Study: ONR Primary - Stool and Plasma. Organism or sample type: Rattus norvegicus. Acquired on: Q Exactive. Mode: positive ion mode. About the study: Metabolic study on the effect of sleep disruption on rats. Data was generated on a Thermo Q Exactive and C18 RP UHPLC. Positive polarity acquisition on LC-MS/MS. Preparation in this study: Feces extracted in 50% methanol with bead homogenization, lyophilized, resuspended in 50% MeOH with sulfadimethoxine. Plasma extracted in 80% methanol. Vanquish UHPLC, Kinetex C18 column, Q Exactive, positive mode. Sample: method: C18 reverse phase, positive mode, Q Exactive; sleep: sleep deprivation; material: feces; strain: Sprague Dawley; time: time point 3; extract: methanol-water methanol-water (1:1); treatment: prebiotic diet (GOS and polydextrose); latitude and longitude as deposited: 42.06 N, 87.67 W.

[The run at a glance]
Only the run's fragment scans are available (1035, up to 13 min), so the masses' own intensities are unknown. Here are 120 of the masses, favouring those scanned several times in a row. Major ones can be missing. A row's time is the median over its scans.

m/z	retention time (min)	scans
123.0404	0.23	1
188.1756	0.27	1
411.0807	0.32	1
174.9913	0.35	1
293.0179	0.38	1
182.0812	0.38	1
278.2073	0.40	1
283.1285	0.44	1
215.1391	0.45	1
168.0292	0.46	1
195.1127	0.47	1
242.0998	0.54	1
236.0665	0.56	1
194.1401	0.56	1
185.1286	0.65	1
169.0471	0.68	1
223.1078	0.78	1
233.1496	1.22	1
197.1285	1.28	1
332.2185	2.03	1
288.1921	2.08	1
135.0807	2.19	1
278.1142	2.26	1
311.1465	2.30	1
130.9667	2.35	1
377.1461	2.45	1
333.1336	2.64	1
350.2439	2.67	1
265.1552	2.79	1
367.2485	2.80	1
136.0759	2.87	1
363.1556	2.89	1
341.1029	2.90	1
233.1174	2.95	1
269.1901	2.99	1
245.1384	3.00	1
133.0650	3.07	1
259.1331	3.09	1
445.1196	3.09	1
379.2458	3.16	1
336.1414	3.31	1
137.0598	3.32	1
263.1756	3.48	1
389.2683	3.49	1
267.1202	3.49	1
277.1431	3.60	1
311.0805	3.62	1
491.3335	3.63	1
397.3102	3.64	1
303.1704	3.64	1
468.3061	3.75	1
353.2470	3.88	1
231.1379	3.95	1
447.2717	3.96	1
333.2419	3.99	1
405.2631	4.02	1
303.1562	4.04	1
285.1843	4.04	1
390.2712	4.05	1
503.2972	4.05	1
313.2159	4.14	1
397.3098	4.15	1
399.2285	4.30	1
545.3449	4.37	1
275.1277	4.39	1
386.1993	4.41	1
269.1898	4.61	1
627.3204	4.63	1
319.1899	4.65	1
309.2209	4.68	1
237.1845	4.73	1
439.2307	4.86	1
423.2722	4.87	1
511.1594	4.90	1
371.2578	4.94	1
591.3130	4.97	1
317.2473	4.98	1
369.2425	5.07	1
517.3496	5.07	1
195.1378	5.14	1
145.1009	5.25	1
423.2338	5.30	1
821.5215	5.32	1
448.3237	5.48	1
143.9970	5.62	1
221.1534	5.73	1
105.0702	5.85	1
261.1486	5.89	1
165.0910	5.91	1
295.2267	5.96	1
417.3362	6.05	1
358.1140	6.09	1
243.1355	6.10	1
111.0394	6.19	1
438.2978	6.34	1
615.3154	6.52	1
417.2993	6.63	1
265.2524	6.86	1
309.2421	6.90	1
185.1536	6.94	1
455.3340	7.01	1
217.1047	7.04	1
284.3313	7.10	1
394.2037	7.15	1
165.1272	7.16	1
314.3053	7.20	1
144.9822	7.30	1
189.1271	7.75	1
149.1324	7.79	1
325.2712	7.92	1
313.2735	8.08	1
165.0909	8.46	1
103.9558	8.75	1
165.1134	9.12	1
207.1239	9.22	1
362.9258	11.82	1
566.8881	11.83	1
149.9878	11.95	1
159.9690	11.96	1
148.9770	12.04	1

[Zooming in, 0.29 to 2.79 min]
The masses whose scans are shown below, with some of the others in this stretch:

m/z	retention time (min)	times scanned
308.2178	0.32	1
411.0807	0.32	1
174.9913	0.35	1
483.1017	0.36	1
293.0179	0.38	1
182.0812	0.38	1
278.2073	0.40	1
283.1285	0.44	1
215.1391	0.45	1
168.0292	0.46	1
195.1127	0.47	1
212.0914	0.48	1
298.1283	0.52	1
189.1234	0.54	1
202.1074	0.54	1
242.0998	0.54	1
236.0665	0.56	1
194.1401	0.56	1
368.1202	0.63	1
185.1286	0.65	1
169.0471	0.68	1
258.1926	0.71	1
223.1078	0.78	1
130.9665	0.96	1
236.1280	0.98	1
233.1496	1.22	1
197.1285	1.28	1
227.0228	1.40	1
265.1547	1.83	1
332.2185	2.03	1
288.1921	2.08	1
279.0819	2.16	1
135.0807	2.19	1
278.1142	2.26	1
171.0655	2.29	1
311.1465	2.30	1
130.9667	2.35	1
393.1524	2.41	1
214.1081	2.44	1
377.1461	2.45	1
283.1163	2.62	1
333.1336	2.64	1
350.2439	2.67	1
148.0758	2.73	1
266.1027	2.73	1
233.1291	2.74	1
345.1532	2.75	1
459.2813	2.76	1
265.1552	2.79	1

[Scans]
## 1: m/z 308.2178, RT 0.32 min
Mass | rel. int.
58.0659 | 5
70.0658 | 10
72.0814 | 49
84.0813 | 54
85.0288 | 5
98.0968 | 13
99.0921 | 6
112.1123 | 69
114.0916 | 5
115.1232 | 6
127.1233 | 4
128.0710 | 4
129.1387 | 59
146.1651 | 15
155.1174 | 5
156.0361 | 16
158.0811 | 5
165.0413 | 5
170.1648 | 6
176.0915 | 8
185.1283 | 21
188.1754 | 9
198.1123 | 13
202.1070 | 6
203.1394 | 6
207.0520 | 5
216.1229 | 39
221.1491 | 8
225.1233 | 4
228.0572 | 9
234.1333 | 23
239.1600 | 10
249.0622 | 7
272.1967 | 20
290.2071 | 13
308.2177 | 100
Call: Likely formula C13H29N3O5 ([M+H]+, ion C13H30N3O5+). Likely class: Organooxygen compounds.
Peak formulas, by exact mass: 58.0659 C3H8N+; 70.0658 C4H8N+; 72.0814 C4H10N+; 84.0813 C5H10N+; 85.0288 C4H5O2+; 98.0968 C6H12N+; 99.0921 C5H11N2+; 112.1123 C7H14N+; 114.0916 C6H12NO+; 115.1232 C6H15N2+; 127.1233 C7H15N2+; 128.0710 C6H10NO2+; 129.1387 C7H17N2+; 146.1651 C7H20N3+; 155.1174 C8H15N2O+; 158.0811 C7H12NO3+; 170.1648 C9H20N3+; 176.0915 C7H14NO4+; 188.1754 C9H22N3O+; 198.1123 C10H16NO3+; 203.1394 C9H19N2O3+; 216.1229 C10H18NO4+; 221.1491 C9H21N2O4+ (C4H9NO lost); 234.1333 C10H20NO5+ (C3H10N2 lost); 239.1600 C9H23N2O5+ (C4H7N lost); 272.1967 C13H26N3O3+ (2 H2O lost); 290.2071 C13H28N3O4+ (H2O lost); 308.2177 C13H30N3O5+ precursor

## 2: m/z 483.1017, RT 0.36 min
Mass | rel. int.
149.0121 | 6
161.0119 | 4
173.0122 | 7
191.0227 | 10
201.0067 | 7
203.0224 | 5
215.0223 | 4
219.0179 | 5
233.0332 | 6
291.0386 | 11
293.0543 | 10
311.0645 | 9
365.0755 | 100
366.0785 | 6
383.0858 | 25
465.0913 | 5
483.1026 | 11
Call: Likely metal adduct ion.

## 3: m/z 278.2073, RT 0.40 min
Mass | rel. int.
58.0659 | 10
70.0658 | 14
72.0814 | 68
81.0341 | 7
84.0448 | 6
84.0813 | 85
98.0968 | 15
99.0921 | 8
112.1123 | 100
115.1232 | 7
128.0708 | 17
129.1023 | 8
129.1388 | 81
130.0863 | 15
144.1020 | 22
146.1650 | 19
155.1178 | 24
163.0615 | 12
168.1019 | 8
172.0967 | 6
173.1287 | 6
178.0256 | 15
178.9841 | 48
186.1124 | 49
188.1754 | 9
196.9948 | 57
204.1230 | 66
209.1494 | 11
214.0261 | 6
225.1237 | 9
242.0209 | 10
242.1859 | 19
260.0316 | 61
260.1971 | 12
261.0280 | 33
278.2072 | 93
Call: Likely formula C12H27N3O4 ([M+H]+, ion C12H28N3O4+).
Peak formulas, by exact mass: 58.0659 C3H8N+; 70.0658 C4H8N+; 72.0814 C4H10N+; 81.0341 C5H5O+; 84.0448 C4H6NO+; 84.0813 C5H10N+; 98.0968 C6H12N+; 99.0921 C5H11N2+; 112.1123 C7H14N+; 115.1232 C6H15N2+; 128.0708 C6H10NO2+; 129.1023 C6H13N2O+; 129.1388 C7H17N2+; 130.0863 C6H12NO2+; 144.1020 C7H14NO2+; 146.1650 C7H20N3+; 168.1019 C9H14NO2+; 173.1287 C8H17N2O2+; 186.1124 C9H16NO3+; 188.1754 C9H22N3O+ (C3H6O3 lost); 204.1230 C9H18NO4+ (C3H10N2 lost); 209.1494 C8H21N2O4+ (C4H7N lost); 242.1859 C12H24N3O2+ (2 H2O lost); 260.1971 C12H26N3O3+ (H2O lost); 278.2072 C12H28N3O4+ precursor

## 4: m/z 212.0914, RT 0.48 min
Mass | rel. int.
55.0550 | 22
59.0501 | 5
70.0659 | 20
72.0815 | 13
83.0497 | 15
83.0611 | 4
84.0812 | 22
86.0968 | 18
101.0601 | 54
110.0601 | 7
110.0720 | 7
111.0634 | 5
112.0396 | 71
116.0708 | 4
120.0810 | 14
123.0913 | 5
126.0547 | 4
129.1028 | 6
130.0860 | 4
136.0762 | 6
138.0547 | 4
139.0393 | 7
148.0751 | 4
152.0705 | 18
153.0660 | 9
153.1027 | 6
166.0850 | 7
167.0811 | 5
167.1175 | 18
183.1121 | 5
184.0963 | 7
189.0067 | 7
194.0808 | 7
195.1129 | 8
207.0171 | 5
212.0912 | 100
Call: Likely formula C10H13NO4 ([M+H]+, ion C10H14NO4+).
Peak formulas, by exact mass: 55.0550 C4H7+; 59.0501 C3H7O+; 70.0659 C4H8N+; 72.0815 C4H10N+; 83.0497 C5H7O+; 84.0812 C5H10N+; 101.0601 C5H9O2+; 110.0601 C6H8NO+; 112.0396 C5H6NO2+; 116.0708 C5H10NO2+ (C5H4O2 lost); 120.0810 C8H10N+ (C2H4O4 lost); 126.0547 C6H8NO2+ (C4H6O2 lost); 130.0860 C6H12NO2+ (C4H2O2 lost); 136.0762 C8H10NO+ (C2H4O3 lost); 138.0547 C7H8NO2+ (C3H6O2 lost); 139.0393 C7H7O3+ (C3H7NO lost); 148.0751 C9H10NO+ (CH2O2 + H2O lost); 152.0705 C8H10NO2+ (C2H4O2 lost); 184.0963 C9H14NO3+ (CO lost); 194.0808 C10H12NO3+ (H2O lost); 212.0912 C10H14NO4+ precursor

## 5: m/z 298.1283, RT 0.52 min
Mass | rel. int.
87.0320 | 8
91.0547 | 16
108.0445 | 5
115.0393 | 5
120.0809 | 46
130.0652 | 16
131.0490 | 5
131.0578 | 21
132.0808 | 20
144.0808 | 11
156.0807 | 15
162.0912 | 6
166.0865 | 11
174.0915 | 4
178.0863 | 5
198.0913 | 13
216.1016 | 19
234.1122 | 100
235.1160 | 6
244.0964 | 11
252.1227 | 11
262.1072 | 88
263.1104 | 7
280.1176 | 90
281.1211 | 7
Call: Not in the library, but it fragments like a known compound (O=CC(NC(Cc1ccccc1)C(=O)O)C(O)C(O)C(O)CO) offset by -30.0106 = -CH2O. So [M+H]+ of C14H19NO6. The scaffold is a hypothesis.
Peak formulas, by exact mass: 91.0547 C7H7+; 120.0809 C8H10N+; 130.0652 C9H8N+; 131.0490 C9H7O+; 132.0808 C9H10N+; 144.0808 C10H10N+; 156.0807 C11H10N+; 162.0912 C10H12NO+; 166.0865 C9H12NO2+; 174.0915 C11H12NO+; 178.0863 C10H12NO2+; 198.0913 C13H12NO+; 216.1016 C13H14NO2+; 234.1122 C13H16NO3+ (CH2O2 + H2O lost); 244.0964 C14H14NO3+ (3 H2O lost); 252.1227 C13H18NO4+ (CH2O2 lost); 262.1072 C14H16NO4+ (2 H2O lost); 280.1176 C14H18NO5+ (H2O lost)

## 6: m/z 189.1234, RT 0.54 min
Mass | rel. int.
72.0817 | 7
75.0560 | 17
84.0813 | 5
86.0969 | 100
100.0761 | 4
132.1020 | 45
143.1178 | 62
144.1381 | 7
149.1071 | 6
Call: C8H16N2O3, seen as [M+H]+. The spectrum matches Gly-Ile, N(C(=O)CN)C(C(=O)O)C(C)CC (MSI level 2). The isomer Gly-Leu (CC(C)CC(NC(=O)CN)C(=O)O) fits about as well. Belongs to Carboxylic acids and derivatives.
Peak formulas, by exact mass: 72.0817 C4H10N+; 75.0560 C2H7N2O+; 84.0813 C5H10N+; 86.0969 C5H12N+; 132.1020 C6H14NO2+ (C2H3NO lost); 143.1178 C7H15N2O+ (CH2O2 lost)

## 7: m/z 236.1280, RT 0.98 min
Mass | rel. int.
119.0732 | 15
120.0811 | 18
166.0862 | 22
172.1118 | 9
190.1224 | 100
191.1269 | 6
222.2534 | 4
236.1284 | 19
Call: Likely formula C13H17NO3 ([M+H]+, ion C13H18NO3+). Likely class: Carboxylic acids and derivatives.
Ranked candidates for C13H17NO3 [M+H]+: 0.17 CC(=O)C(C)NC(Cc1ccccc1)C(=O)O (in silico); 0.83 other
Peak formulas, by exact mass: 119.0732 C8H9N+•; 120.0811 C8H10N+; 166.0862 C9H12NO2+ (C4H6O lost); 172.1118 C12H14N+ (CH2O2 + H2O lost); 190.1224 C12H16NO+ (CH2O2 lost); 236.1284 C13H18NO3+ precursor

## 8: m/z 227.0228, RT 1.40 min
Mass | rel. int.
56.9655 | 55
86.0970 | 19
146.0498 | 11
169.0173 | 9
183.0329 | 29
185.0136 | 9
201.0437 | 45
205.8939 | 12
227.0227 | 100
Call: Mass differences fit C2H2O to 185.0136, CO2 to 183.0329. No confident formula. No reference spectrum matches.

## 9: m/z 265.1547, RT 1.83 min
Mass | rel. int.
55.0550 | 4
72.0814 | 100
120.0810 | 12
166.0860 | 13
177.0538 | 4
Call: Valylphenylalanine, C14H20N2O3, [M+H]+, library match (level 2). SMILES CC(C)C(N)C(=O)NC(Cc1ccccc1)C(=O)O. Compound class: Organic acids and derivatives / Carboxylic acids and derivatives.
Peak formulas, by exact mass: 55.0550 C4H7+; 72.0814 C4H10N+ valine immonium; 120.0810 C8H10N+ phenylalanine immonium; 166.0860 C9H12NO2+ from *NC(Cc1ccccc1)C(=O)O

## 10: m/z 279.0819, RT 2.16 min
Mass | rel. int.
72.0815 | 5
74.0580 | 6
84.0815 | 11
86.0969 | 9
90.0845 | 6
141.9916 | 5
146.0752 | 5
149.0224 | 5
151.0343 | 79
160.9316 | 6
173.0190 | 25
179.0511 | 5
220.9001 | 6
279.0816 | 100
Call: Small ions: 84.0815 C5H10N+, 72.0815 C4H10N+. No confident formula. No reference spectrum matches.

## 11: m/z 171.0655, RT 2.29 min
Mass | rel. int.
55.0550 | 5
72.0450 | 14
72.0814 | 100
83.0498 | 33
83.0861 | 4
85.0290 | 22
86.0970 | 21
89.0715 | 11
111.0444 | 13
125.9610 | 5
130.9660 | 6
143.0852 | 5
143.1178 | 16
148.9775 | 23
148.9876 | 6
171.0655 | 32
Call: Mass differences fit C2H4O2 to 111.0444. Small ions: 111.0444 C6H7O2+, 89.0715 C3H9N2O+, 85.0290 C4H5O2+, 83.0498 C5H7O+. No confident formula. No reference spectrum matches.

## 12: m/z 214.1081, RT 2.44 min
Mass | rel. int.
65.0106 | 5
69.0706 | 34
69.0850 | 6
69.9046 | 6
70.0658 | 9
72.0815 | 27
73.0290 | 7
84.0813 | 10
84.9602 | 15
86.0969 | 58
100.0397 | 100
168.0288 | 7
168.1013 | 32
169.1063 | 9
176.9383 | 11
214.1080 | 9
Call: Likely formula C10H15NO4 ([M+H]+, ion C10H16NO4+). Likely class: Carboxylic acids and derivatives.
Ranked candidates: 0.09 2-(2,5-dihydroxypyrrol-1-yl)-3-methylpentanoic acid, CCC(C)C(C(=O)O)n1c(O)ccc1O as [M+H]+; 0.06 2-(3-carboxypropanoylamino)-3-methylpentanoic acid, CCC(C)C(NC(=O)CCC(=O)O)C(=O)O as [M+H-H2O]+; 0.85 other
Peak formulas, by exact mass: 69.0706 C5H9+; 70.0658 C4H8N+; 72.0815 C4H10N+; 73.0290 C3H5O2+; 84.0813 C5H10N+; 86.0969 C5H12N+; 100.0397 C4H6NO2+; 168.1013 C9H14NO2+ (CH2O2 lost); 214.1080 C10H16NO4+ precursor

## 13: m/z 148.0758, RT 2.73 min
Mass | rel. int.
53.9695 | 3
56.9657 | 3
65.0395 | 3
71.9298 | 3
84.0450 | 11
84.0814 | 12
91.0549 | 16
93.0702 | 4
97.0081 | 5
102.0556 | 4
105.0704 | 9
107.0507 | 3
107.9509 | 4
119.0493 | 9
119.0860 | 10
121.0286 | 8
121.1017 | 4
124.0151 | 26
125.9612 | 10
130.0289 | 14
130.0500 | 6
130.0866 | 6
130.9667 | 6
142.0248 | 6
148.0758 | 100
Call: Best ion formula, uncertain: C9H10NO+.

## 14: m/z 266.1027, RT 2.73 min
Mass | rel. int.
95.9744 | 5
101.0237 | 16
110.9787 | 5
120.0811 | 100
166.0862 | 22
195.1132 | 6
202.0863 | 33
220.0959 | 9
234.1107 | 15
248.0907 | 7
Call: Likely N-succinyl-phenylalanine, O=C(O)CCC(=O)NC(Cc1ccccc1)C(=O)O (C13H15NO5, [M+H]+). Likely class: Carboxylic acids and derivatives.
Ranked candidates for C13H15NO5 [M+H]+: 0.73 N-succinyl-phenylalanine, O=C(O)CCC(=O)NC(Cc1ccccc1)C(=O)O; 0.27 other
Peak formulas, by exact mass: 101.0237 C4H5O3+ from *C(=O)CCC(=O)O; 120.0811 C8H10N+ phenylalanine immonium; 166.0862 C9H12NO2+ from *NC(Cc1ccccc1)C(=O)O; 202.0863 C12H12NO2+ (CH2O2 + H2O lost)

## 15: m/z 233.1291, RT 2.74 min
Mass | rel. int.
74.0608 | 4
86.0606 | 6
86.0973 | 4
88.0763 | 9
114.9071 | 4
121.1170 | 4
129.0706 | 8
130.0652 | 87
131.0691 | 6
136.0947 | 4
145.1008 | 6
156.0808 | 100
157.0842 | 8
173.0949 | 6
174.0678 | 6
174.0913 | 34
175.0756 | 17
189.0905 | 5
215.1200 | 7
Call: [M+H]+ of C13H16N2O2; best candidate, uncertain: N-acetyl-l-tryptophanol, CC(=O)NC(CO)Cc1c[nH]c2ccccc12. Likely class: Indoles and derivatives.
Ranked candidates for C13H16N2O2 [M+H]+: 0.60 N-acetyl-l-tryptophanol, CC(=O)NC(CO)Cc1c[nH]c2ccccc12; 0.40 other
Peak formulas, by exact mass: 74.0608 C3H8NO+; 86.0606 C4H8NO+; 86.0973 C5H12N+; 88.0763 C4H10NO+; 129.0706 C10H9+; 130.0652 C9H8N+; 145.1008 C11H13+ (C2H4N2O2 lost); 156.0808 C11H10N+ (C2H7NO2 lost); 174.0913 C11H12NO+ (C2H5NO lost); 175.0756 C11H11O2+ (C2H6N2 lost); 189.0905 C12H13O2+ (CH4N2 lost)

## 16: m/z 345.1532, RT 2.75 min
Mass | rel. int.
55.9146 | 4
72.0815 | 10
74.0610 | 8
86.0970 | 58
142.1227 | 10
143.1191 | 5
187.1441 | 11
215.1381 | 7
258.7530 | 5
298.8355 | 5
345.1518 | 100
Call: Small ions: 142.1227 C8H16NO+, 86.0970 C5H12N+, 72.0815 C4H10N+. Often a marker: 86.0970 (leucine or isoleucine immonium); isomers are possible. No confident formula. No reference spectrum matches.

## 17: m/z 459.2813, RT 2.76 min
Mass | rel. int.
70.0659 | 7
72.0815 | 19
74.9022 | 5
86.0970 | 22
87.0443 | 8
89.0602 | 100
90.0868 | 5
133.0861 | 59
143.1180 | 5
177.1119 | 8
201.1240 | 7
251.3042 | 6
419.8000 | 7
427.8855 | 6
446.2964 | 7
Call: Small ions: 143.1180 C7H15N2O+, 133.0861 C6H13O3+, 89.0602 C4H9O2+, 87.0443 C4H7O2+, 86.0970 C5H12N+, 72.0815 C4H10N+, 70.0659 C4H8N+. Often a marker: 133.0861 (polyethylene glycol unit), 89.0602 (polyethylene glycol unit), 86.0970 (leucine or isoleucine immonium); isomers are possible. Ranked ion formulas (unconfirmed): C21H39N4O7+, score 0.20. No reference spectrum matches.

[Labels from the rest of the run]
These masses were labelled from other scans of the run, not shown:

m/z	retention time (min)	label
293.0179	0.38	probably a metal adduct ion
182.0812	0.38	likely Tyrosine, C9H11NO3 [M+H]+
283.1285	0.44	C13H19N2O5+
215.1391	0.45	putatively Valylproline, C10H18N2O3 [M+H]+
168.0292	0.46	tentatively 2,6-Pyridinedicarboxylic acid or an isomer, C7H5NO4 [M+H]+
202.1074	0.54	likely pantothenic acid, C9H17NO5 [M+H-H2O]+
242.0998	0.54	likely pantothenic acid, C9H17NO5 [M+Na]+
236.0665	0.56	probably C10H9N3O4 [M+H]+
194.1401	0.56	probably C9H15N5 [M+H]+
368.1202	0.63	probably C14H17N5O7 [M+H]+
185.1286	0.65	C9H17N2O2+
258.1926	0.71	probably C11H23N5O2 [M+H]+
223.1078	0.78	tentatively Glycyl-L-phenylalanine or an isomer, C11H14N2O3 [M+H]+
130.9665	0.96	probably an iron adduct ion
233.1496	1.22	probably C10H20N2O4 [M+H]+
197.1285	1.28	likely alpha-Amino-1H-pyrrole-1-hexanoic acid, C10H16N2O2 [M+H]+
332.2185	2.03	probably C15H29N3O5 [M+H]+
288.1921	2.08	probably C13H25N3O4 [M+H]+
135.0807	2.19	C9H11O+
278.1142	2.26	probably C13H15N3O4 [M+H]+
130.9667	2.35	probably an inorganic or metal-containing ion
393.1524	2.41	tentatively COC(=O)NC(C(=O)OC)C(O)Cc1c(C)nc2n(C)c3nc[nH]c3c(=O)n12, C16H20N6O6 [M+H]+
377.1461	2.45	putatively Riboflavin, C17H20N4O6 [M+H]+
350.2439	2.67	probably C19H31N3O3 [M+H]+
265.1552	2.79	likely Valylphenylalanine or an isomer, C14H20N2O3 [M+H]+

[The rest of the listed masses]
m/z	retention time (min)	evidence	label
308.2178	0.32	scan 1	probably C13H29N3O5 [M+H]+
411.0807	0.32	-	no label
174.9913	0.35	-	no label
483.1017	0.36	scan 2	probably a metal adduct ion
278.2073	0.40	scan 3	probably C12H27N3O4 [M+H]+
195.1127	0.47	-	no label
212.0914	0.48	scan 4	probably C10H13NO4 [M+H]+
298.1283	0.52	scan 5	probably C14H19NO6 [M+H]+
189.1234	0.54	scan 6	putatively Gly-Ile or an isomer, C8H16N2O3 [M+H]+
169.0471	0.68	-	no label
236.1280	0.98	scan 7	probably C13H17NO3 [M+H]+
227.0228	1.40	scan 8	no label
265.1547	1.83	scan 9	putatively Valylphenylalanine, C14H20N2O3 [M+H]+
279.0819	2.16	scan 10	no label
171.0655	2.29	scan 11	no label
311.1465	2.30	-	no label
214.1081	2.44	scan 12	probably C10H15NO4 [M+H]+
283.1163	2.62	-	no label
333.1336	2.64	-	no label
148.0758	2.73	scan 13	tentatively C9H10NO+
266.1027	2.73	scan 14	likely N-succinyl-phenylalanine, C13H15NO5 [M+H]+
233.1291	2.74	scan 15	tentatively N-acetyl-l-tryptophanol, C13H16N2O2 [M+H]+
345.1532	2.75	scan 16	no label
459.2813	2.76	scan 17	no label